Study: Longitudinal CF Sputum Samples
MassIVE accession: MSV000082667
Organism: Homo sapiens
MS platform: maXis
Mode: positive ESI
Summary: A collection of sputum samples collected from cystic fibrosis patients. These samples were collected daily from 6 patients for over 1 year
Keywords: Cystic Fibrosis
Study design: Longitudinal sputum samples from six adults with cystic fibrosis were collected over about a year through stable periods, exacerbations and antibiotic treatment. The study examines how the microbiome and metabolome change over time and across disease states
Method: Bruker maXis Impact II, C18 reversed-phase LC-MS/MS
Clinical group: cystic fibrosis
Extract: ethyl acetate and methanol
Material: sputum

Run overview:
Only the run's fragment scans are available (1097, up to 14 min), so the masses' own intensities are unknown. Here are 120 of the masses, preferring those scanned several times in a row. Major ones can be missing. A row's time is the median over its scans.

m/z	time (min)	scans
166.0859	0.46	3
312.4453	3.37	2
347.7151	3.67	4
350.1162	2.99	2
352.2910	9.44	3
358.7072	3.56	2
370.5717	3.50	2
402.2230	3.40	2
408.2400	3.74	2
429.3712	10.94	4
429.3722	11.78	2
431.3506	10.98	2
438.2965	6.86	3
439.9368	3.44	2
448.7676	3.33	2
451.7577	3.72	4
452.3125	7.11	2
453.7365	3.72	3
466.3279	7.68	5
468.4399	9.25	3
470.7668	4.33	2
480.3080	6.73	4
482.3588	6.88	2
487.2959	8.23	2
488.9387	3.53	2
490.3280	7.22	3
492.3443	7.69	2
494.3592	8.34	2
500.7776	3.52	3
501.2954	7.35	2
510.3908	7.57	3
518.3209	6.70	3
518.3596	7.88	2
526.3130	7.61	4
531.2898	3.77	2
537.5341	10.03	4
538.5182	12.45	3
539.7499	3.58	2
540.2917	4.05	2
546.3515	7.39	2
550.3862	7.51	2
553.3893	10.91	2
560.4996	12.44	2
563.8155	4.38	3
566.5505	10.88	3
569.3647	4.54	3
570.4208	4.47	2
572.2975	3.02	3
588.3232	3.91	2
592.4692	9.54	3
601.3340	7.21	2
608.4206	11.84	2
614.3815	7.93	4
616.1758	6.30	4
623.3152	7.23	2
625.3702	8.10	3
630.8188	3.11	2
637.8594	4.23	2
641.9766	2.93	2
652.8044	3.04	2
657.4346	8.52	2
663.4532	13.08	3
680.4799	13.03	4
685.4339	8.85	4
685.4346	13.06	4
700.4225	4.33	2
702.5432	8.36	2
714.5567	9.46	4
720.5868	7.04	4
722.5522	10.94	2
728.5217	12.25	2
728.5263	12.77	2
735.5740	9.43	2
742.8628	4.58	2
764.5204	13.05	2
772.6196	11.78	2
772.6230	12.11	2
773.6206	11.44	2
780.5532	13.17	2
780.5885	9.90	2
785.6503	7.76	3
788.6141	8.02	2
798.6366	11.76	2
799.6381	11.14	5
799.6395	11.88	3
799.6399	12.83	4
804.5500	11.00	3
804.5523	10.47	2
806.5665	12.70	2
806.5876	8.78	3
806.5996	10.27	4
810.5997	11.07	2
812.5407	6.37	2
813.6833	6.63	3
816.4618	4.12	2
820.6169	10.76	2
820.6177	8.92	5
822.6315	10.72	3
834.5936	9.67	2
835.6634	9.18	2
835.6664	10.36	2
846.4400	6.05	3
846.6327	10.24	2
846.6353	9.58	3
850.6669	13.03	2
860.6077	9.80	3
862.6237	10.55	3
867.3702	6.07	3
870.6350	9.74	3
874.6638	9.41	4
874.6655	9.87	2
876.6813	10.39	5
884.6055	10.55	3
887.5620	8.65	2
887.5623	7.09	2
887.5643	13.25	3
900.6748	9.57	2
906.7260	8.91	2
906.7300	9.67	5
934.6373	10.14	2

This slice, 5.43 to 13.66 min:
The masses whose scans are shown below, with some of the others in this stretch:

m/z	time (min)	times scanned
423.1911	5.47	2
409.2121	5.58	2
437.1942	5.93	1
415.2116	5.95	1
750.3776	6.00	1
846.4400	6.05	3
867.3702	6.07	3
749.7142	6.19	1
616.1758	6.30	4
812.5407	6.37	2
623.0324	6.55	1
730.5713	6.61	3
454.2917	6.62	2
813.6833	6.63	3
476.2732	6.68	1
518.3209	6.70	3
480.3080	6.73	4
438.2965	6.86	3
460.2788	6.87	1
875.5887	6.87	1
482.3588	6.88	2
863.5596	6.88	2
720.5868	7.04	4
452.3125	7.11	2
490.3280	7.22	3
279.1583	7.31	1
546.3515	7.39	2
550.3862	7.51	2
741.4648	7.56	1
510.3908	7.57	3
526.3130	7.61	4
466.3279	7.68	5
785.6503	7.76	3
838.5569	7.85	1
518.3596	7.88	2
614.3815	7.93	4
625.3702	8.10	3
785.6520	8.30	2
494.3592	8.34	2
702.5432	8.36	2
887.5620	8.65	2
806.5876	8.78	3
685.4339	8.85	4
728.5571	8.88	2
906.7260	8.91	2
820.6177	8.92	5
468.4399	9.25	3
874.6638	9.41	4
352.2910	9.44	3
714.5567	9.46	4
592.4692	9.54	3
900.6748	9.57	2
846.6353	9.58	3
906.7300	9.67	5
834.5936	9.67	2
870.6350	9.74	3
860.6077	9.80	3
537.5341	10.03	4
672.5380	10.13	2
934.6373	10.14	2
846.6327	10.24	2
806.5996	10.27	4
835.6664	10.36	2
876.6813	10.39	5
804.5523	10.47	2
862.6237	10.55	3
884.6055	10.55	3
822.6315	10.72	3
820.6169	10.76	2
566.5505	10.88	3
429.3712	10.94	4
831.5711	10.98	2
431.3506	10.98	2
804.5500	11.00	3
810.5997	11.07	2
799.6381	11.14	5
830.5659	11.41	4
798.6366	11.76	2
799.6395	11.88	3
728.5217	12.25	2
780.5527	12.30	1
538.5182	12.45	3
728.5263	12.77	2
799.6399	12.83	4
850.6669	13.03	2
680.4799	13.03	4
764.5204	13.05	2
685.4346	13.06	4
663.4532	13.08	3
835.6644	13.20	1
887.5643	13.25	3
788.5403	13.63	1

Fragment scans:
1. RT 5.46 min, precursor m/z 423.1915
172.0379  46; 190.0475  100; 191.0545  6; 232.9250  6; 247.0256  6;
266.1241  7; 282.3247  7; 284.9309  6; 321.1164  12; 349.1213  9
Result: Ion formula probably C24H27N2O5+. A better scan would help confirm this. Much of the strong signal is not assigned to this ion.

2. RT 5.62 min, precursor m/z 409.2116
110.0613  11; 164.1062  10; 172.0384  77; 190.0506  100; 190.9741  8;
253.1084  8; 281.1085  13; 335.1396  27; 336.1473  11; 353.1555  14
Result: Ion formula probably C24H29N2O4+. A better scan would help confirm this.

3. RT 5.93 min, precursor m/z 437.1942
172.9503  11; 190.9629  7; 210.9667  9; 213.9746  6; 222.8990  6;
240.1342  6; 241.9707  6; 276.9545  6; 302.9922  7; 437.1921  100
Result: Ion formula probably C24H30NaO6+. A better scan would help confirm this.

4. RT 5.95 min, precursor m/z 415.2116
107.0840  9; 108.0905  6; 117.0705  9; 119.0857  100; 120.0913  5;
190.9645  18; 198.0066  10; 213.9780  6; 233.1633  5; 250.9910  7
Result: Ion formula probably C24H31O6+. A better scan would help confirm this.
Assigned peaks: 117.0705 C9H9+; 119.0857 C9H11+

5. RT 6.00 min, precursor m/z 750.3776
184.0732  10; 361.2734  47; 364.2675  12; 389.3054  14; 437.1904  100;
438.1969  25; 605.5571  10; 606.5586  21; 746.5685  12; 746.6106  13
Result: Formula candidates: C49H52NO6+ 0.41.

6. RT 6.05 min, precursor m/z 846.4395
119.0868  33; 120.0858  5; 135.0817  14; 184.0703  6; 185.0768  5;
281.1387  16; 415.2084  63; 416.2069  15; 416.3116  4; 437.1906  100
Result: [2M+NH4]+ of C24H30O6; a weak lead is Austinoneol, C=C1C2(C)CC3=C(C)C4(C=CC(=O)OC4(C)C)CCC3(C)C1(C(=O)OC)C(=O)C2O or something close to it. This ion alone may not settle the call.
Assigned peaks: 281.1387 C15H21O5+; 416.2069 C23H30NO6+; 437.1906 C33H25O+

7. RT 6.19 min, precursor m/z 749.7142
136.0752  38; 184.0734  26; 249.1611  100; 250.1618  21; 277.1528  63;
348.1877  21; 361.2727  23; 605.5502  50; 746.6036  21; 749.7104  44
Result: Fragments with one fitting formula: 136.0752 C8H10NO+. Commonly read as 136.0752 (tyrosine immonium), though other structures fit.

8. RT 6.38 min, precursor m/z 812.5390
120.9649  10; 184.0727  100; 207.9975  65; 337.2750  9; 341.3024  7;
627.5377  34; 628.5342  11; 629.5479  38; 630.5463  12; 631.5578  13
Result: Likely the lipid PS 38:4 (C44H78NO10P, [M+H]+).
Assigned peaks: 629.5479 C41H73O4+; 630.5463 C40H72NO4+

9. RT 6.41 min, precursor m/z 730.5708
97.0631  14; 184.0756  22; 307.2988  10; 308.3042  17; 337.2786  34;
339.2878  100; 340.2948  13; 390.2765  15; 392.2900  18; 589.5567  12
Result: Ion formula probably C41H81NO7P+. Likely class: Glycerophospholipids. A better scan would help confirm this.
Assigned peaks: 307.2988 C21H39O+; 339.2878 C21H39O3+; 390.2765 C20H41NO4P+; 392.2900 C24H40O4+•

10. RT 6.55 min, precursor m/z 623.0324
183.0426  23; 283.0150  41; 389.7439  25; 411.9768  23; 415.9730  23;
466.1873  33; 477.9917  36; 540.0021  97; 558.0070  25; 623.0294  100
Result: Unassigned.

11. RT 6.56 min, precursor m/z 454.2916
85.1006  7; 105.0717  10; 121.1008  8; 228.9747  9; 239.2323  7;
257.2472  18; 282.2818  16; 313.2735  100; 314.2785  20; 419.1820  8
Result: Fragments are those of a lysophosphatidylethanolamine. Mass fits LPE 16:0, C21H44NO7P, as [M+H]+.
Assigned peaks: 85.1006 C6H13+; 121.1008 C9H13+; 257.2472 C16H33O2+; 313.2735 C19H37O3+

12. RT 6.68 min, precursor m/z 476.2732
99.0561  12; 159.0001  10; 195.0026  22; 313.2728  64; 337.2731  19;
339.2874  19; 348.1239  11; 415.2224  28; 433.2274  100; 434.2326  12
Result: Appears at about the same time as scan 11, and the two masses fit one molecule, C21H44NO7P, as [M+H]+ there and [M+Na]+ here. The ion is then C21H44NNaO7P+.
Assigned peaks: 195.0026 C3H9NaO6P+; 313.2728 C19H37O3+; 339.2874 C19H40NaO3+; 415.2224 C19H37NaO6P+ loss of C2H7NO

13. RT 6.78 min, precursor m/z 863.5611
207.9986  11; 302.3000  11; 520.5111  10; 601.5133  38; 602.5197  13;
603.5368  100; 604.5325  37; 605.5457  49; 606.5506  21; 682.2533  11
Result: Ion formula probably C45H84O13P+.

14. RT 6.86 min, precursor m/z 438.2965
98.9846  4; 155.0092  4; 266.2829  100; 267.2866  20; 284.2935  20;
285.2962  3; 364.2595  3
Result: C21H44NO6P, seen as [M+H]+: LPE O-16:1.
Assigned peaks: 98.9846 H4O4P+; 155.0092 C3H8O5P+; 266.2829 C18H36N+; 284.2935 C18H38NO+; 364.2595 C18H39NO4P+ loss of C3H6O2

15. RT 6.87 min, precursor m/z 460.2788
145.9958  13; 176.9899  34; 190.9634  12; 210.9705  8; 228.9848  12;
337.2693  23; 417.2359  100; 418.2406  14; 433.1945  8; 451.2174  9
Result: Comes out with scan 14, and the two masses fit one molecule, C21H44NO6P, as [M+H]+ there and [M+Na]+ here. Tentatively the lipid LPE O-16:1 (C21H44NO6P, [M+Na]+).

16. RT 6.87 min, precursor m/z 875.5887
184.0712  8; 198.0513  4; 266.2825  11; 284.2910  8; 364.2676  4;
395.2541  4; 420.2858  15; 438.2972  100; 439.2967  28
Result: Elutes with scan 14, and the two masses fit one molecule, C21H44NO6P, as [M+H]+ there and [2M+H]+ here. That would make the ion C42H89N2O12P2+.
Assigned peaks: 198.0513 C5H13NO5P+; 420.2858 C21H43NO5P+; 438.2972 C21H45NO6P+; 439.2967 C25H44O4P+

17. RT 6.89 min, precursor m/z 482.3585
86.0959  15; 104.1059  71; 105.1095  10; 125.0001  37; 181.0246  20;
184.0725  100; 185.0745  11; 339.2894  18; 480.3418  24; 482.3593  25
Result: Likely the lipid LPC O-16:0 (C24H52NO6P, [M+H]+).
Assigned peaks: 86.0959 C5H12N+; 104.1059 C5H14NO+; 125.0001 C2H6O4P+; 339.2894 C21H39O3+; 482.3593 C24H53NO6P+ (precursor)

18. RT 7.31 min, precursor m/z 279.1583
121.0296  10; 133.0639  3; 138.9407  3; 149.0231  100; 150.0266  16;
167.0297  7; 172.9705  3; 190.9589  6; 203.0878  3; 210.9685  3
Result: Likely formula C16H22O4 ([M+H]+, ion C16H23O4+).
Chance of each structure for C16H22O4 [M+H]+: 0.19 Diisobutyl phthalate, CC(C)COC(=O)c1ccccc1C(=O)OCC(C)C; 0.06 di-sec-butyl phthalate, CCC(C)OC(=O)c1ccccc1C(=O)OC(C)CC; 0.04 Dibutyl phthalate, CCCCOC(=O)c1ccccc1C(=O)OCCCC; 0.71 other
Assigned peaks: 149.0231 C8H5O3+

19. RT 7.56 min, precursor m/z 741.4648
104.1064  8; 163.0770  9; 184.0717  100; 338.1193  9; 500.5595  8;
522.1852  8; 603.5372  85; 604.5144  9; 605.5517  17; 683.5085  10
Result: Fragments with one fitting formula: 104.1064 C5H14NO+.

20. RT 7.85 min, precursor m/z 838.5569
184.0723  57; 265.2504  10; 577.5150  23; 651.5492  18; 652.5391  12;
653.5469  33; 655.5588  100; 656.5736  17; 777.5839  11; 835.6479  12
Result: Fragments are those of a phosphatidylserine. Mass fits PS 40:5, C46H80NO10P, as [M+H]+.

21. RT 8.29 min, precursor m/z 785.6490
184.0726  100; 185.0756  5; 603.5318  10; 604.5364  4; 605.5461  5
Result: SM 40:2;O2, C45H89N2O6P, [M+H]+; sphingomyelin by its class-specific fragments.

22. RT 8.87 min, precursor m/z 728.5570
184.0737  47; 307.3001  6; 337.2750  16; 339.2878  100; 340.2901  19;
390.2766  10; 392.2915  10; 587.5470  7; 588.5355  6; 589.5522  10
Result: Likely formula C41H78NO7P ([M+H]+, ion C41H79NO7P+).
Assigned peaks: 337.2750 C24H35N+•; 339.2878 C21H39O3+; 390.2766 C20H41NO4P+; 392.2915 C20H43NO4P+; 588.5355 C38H70NO3+; 589.5522 C39H73O3+

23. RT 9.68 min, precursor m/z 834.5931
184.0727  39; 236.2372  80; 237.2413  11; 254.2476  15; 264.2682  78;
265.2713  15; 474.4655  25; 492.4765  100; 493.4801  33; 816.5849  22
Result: Ion C44H84NO13+; neutral C44H83NO13, RDBE 4; structure open.
Assigned peaks: 236.2372 C16H30N+; 254.2476 C16H32NO+; 264.2682 C18H34N+; 474.4655 C32H60NO+; 492.4765 C32H62NO2+

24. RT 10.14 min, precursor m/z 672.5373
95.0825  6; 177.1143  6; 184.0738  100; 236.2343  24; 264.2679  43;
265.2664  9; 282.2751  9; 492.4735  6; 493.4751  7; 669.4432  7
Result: Lipid: HexCer 18:1;O2/14:0 (C38H73NO8, [M+H]+).
Assigned peaks: 264.2679 C18H34N+; 493.4751 C36H61+

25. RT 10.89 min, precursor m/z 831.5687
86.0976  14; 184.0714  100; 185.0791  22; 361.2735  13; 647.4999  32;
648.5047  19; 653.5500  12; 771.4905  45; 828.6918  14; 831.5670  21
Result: Ion formula probably C46H82NNaO8P+. The selected precursor is its M+1 isotope peak.

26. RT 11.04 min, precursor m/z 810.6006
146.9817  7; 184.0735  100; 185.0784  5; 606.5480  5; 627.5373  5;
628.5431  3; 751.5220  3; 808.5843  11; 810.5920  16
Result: Lipid PC 38:4 (C46H84NO8P, [M+H]+); chains and positions are not fixed.

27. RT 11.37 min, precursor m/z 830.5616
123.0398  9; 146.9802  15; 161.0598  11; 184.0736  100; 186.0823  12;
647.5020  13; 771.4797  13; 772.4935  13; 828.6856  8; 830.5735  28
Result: Ion formula probably C46H82NNaO8P+. A better scan would help confirm this.
Assigned peaks: 161.0598 C10H9O2+; 830.5735 C46H82NNaO8P+ (precursor)

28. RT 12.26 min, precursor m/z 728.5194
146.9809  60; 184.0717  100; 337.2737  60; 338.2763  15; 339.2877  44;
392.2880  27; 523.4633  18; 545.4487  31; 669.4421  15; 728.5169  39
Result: The ion is C40H75NO8P+.
Assigned peaks: 337.2737 C21H37O3+; 339.2877 C21H39O3+; 728.5169 C40H75NO8P+ (precursor)

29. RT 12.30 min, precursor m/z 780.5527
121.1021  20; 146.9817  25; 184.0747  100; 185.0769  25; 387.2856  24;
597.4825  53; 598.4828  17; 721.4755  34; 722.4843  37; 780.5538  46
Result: Likely formula C44H78NO8P ([M+H]+, ion C44H79NO8P+).
Assigned peaks: 597.4825 C32H70O7P+; 598.4828 C38H64NO4+; 722.4843 C41H71O8P+•; 780.5538 C44H79NO8P+ (precursor)

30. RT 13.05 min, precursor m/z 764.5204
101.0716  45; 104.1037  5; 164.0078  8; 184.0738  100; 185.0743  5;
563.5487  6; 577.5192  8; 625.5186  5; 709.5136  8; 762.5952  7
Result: The ion is C43H75NO8P+. Likely class: Glycerophospholipids.
Assigned peaks: 577.5192 C37H69O4+; 625.5186 C41H69O4+; 709.5136 C41H74O7P+ loss of C2HNO

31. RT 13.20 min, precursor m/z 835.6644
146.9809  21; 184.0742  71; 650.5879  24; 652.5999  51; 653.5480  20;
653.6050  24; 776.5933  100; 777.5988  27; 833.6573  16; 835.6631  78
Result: Likely formula C47H93N2O6P ([M+Na]+, ion C47H93N2NaO6P+). Likely class: Sphingolipids.
Assigned peaks: 146.9809 C2H5NaO4P+; 776.5933 C44H84NNaO6P+ loss of C3H9N

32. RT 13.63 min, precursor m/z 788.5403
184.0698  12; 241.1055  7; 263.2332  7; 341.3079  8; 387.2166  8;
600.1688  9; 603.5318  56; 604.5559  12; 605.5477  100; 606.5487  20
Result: Fragments are those of a phosphatidylserine. Mass fits PS 36:2, C42H78NO10P, as [M+H]+.
Assigned peaks: 387.2166 C23H31O5+; 603.5318 C39H71O4+; 605.5477 C39H73O4+

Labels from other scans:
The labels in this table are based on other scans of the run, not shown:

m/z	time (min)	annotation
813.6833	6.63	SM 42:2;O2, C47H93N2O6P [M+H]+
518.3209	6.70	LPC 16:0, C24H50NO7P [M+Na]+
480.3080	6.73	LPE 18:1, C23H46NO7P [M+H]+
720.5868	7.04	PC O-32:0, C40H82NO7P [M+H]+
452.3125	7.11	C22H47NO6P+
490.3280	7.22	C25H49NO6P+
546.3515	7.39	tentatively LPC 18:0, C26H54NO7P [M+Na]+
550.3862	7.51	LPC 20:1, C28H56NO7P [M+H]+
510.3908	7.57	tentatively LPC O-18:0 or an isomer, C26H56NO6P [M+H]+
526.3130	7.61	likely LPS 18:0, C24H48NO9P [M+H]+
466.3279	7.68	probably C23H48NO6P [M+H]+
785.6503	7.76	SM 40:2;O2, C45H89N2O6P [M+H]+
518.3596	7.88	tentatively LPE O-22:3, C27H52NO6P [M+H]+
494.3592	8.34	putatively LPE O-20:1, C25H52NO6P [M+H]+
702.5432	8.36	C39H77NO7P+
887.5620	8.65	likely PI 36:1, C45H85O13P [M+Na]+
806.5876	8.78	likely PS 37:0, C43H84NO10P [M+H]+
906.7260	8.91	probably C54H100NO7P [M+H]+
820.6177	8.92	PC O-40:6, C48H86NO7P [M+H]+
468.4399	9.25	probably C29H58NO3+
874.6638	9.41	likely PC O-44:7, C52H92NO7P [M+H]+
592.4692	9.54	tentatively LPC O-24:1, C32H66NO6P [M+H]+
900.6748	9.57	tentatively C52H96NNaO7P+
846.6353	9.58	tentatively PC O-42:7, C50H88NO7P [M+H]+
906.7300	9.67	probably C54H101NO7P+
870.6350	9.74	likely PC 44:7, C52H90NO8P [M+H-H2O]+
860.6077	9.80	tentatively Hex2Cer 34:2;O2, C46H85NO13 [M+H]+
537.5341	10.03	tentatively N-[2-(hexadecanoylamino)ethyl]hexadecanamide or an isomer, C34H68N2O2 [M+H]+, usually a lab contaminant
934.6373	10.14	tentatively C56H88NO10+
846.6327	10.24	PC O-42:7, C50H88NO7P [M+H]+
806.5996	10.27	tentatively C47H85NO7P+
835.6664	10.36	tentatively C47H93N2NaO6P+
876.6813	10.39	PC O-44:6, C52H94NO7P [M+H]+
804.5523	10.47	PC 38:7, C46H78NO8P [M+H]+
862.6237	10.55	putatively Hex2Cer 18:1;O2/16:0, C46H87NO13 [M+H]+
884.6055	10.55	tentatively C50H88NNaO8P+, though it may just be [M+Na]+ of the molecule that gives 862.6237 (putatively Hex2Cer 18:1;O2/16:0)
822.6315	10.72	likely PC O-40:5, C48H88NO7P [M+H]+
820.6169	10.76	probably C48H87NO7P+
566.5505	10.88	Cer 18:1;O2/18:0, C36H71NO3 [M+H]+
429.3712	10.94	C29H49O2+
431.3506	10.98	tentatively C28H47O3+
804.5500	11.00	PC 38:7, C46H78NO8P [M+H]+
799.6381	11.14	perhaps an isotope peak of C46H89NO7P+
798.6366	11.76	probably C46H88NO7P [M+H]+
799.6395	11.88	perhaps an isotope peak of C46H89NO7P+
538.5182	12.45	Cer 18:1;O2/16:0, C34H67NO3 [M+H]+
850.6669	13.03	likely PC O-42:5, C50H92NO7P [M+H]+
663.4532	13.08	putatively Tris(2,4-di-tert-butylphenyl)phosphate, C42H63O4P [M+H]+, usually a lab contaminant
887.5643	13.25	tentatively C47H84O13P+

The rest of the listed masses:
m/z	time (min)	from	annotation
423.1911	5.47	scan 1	tentatively C24H27N2O5+ (the spectrum may be mixed)
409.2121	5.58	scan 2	tentatively C24H29N2O4+
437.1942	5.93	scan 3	tentatively C24H30NaO6+
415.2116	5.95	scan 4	tentatively C24H31O6+
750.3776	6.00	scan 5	no label
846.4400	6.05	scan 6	tentatively Austinoneol or an isomer, C24H30O6 [2M+NH4]+
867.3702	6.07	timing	probably [2M+K]+ of the molecule that gives 846.4400 (tentatively Austinoneol or an isomer)
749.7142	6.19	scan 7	no label
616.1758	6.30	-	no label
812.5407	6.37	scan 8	likely PS 38:4, C44H78NO10P [M+H]+
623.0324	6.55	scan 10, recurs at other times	no label (perhaps background, or a peak's tail)
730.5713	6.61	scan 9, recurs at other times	tentatively C41H81NO7P+ (perhaps background, or a peak's tail)
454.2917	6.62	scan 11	LPE 16:0, C21H44NO7P [M+H]+
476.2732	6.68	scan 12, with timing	probably [M+Na]+ of the molecule that gives 454.2917 (LPE 16:0)
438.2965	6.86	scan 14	putatively LPE O-16:1, C21H44NO6P [M+H]+
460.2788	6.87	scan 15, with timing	probably [M+Na]+ of the molecule that gives 438.2965 (putatively LPE O-16:1)
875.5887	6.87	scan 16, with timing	probably [2M+H]+ of the molecule that gives 438.2965 (putatively LPE O-16:1)
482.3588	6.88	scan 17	likely LPC O-16:0, C24H52NO6P [M+H]+
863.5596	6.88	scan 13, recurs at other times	tentatively C45H84O13P+ (perhaps background, or a peak's tail)
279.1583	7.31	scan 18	probably C16H22O4 [M+H]+
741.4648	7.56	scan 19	no label
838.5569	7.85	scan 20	PS 40:5, C46H80NO10P [M+H]+
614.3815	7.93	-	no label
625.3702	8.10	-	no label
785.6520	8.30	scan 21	SM 40:2;O2, C45H89N2O6P [M+H]+
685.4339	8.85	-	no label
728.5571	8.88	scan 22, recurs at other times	probably C41H78NO7P [M+H]+ (perhaps background, or a peak's tail)
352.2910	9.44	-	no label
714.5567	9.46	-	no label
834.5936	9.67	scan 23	C44H84NO13+
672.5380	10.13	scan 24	HexCer 18:1;O2/14:0, C38H73NO8 [M+H]+
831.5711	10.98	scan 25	perhaps an isotope peak of C46H82NNaO8P+
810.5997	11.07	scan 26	PC 38:4, C46H84NO8P [M+H]+
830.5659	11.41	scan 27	tentatively C46H82NNaO8P+
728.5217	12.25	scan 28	C40H75NO8P+
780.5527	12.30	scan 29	probably C44H78NO8P [M+H]+
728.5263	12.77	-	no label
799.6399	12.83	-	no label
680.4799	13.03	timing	probably [M+NH4]+ of the molecule that gives 663.4532 (putatively Tris(2,4-di-tert-butylphenyl)phosphate), usually a lab contaminant
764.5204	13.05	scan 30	C43H75NO8P+
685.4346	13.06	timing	probably [M+Na]+ of the molecule that gives 663.4532 (putatively Tris(2,4-di-tert-butylphenyl)phosphate), usually a lab contaminant
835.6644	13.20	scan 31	probably C47H93N2O6P [M+Na]+
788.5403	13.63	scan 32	PS 36:2, C42H78NO10P [M+H]+

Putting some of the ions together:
- At 6.05 min, 2 masses probably come from one molecule, tentatively Austinoneol or an isomer (C24H30O6): 846.4400 [2M+NH4]+ and 867.3702 [2M+K]+.
- At 6.62 min, 2 masses probably come from one molecule, LPE 16:0 (C21H44NO7P): 454.2917 [M+H]+ and 476.2732 [M+Na]+.
- At 6.86 min, 3 masses probably come from one molecule, putatively LPE O-16:1 (C21H44NO6P): 438.2965 [M+H]+, 460.2788 [M+Na]+ and 875.5887 [2M+H]+.
- At 13.08 min, 3 masses probably come from one molecule, putatively Tris(2,4-di-tert-butylphenyl)phosphate (C42H63O4P), usually a lab contaminant: 663.4532 [M+H]+, 685.4346 [M+Na]+ and 680.4799 [M+NH4]+.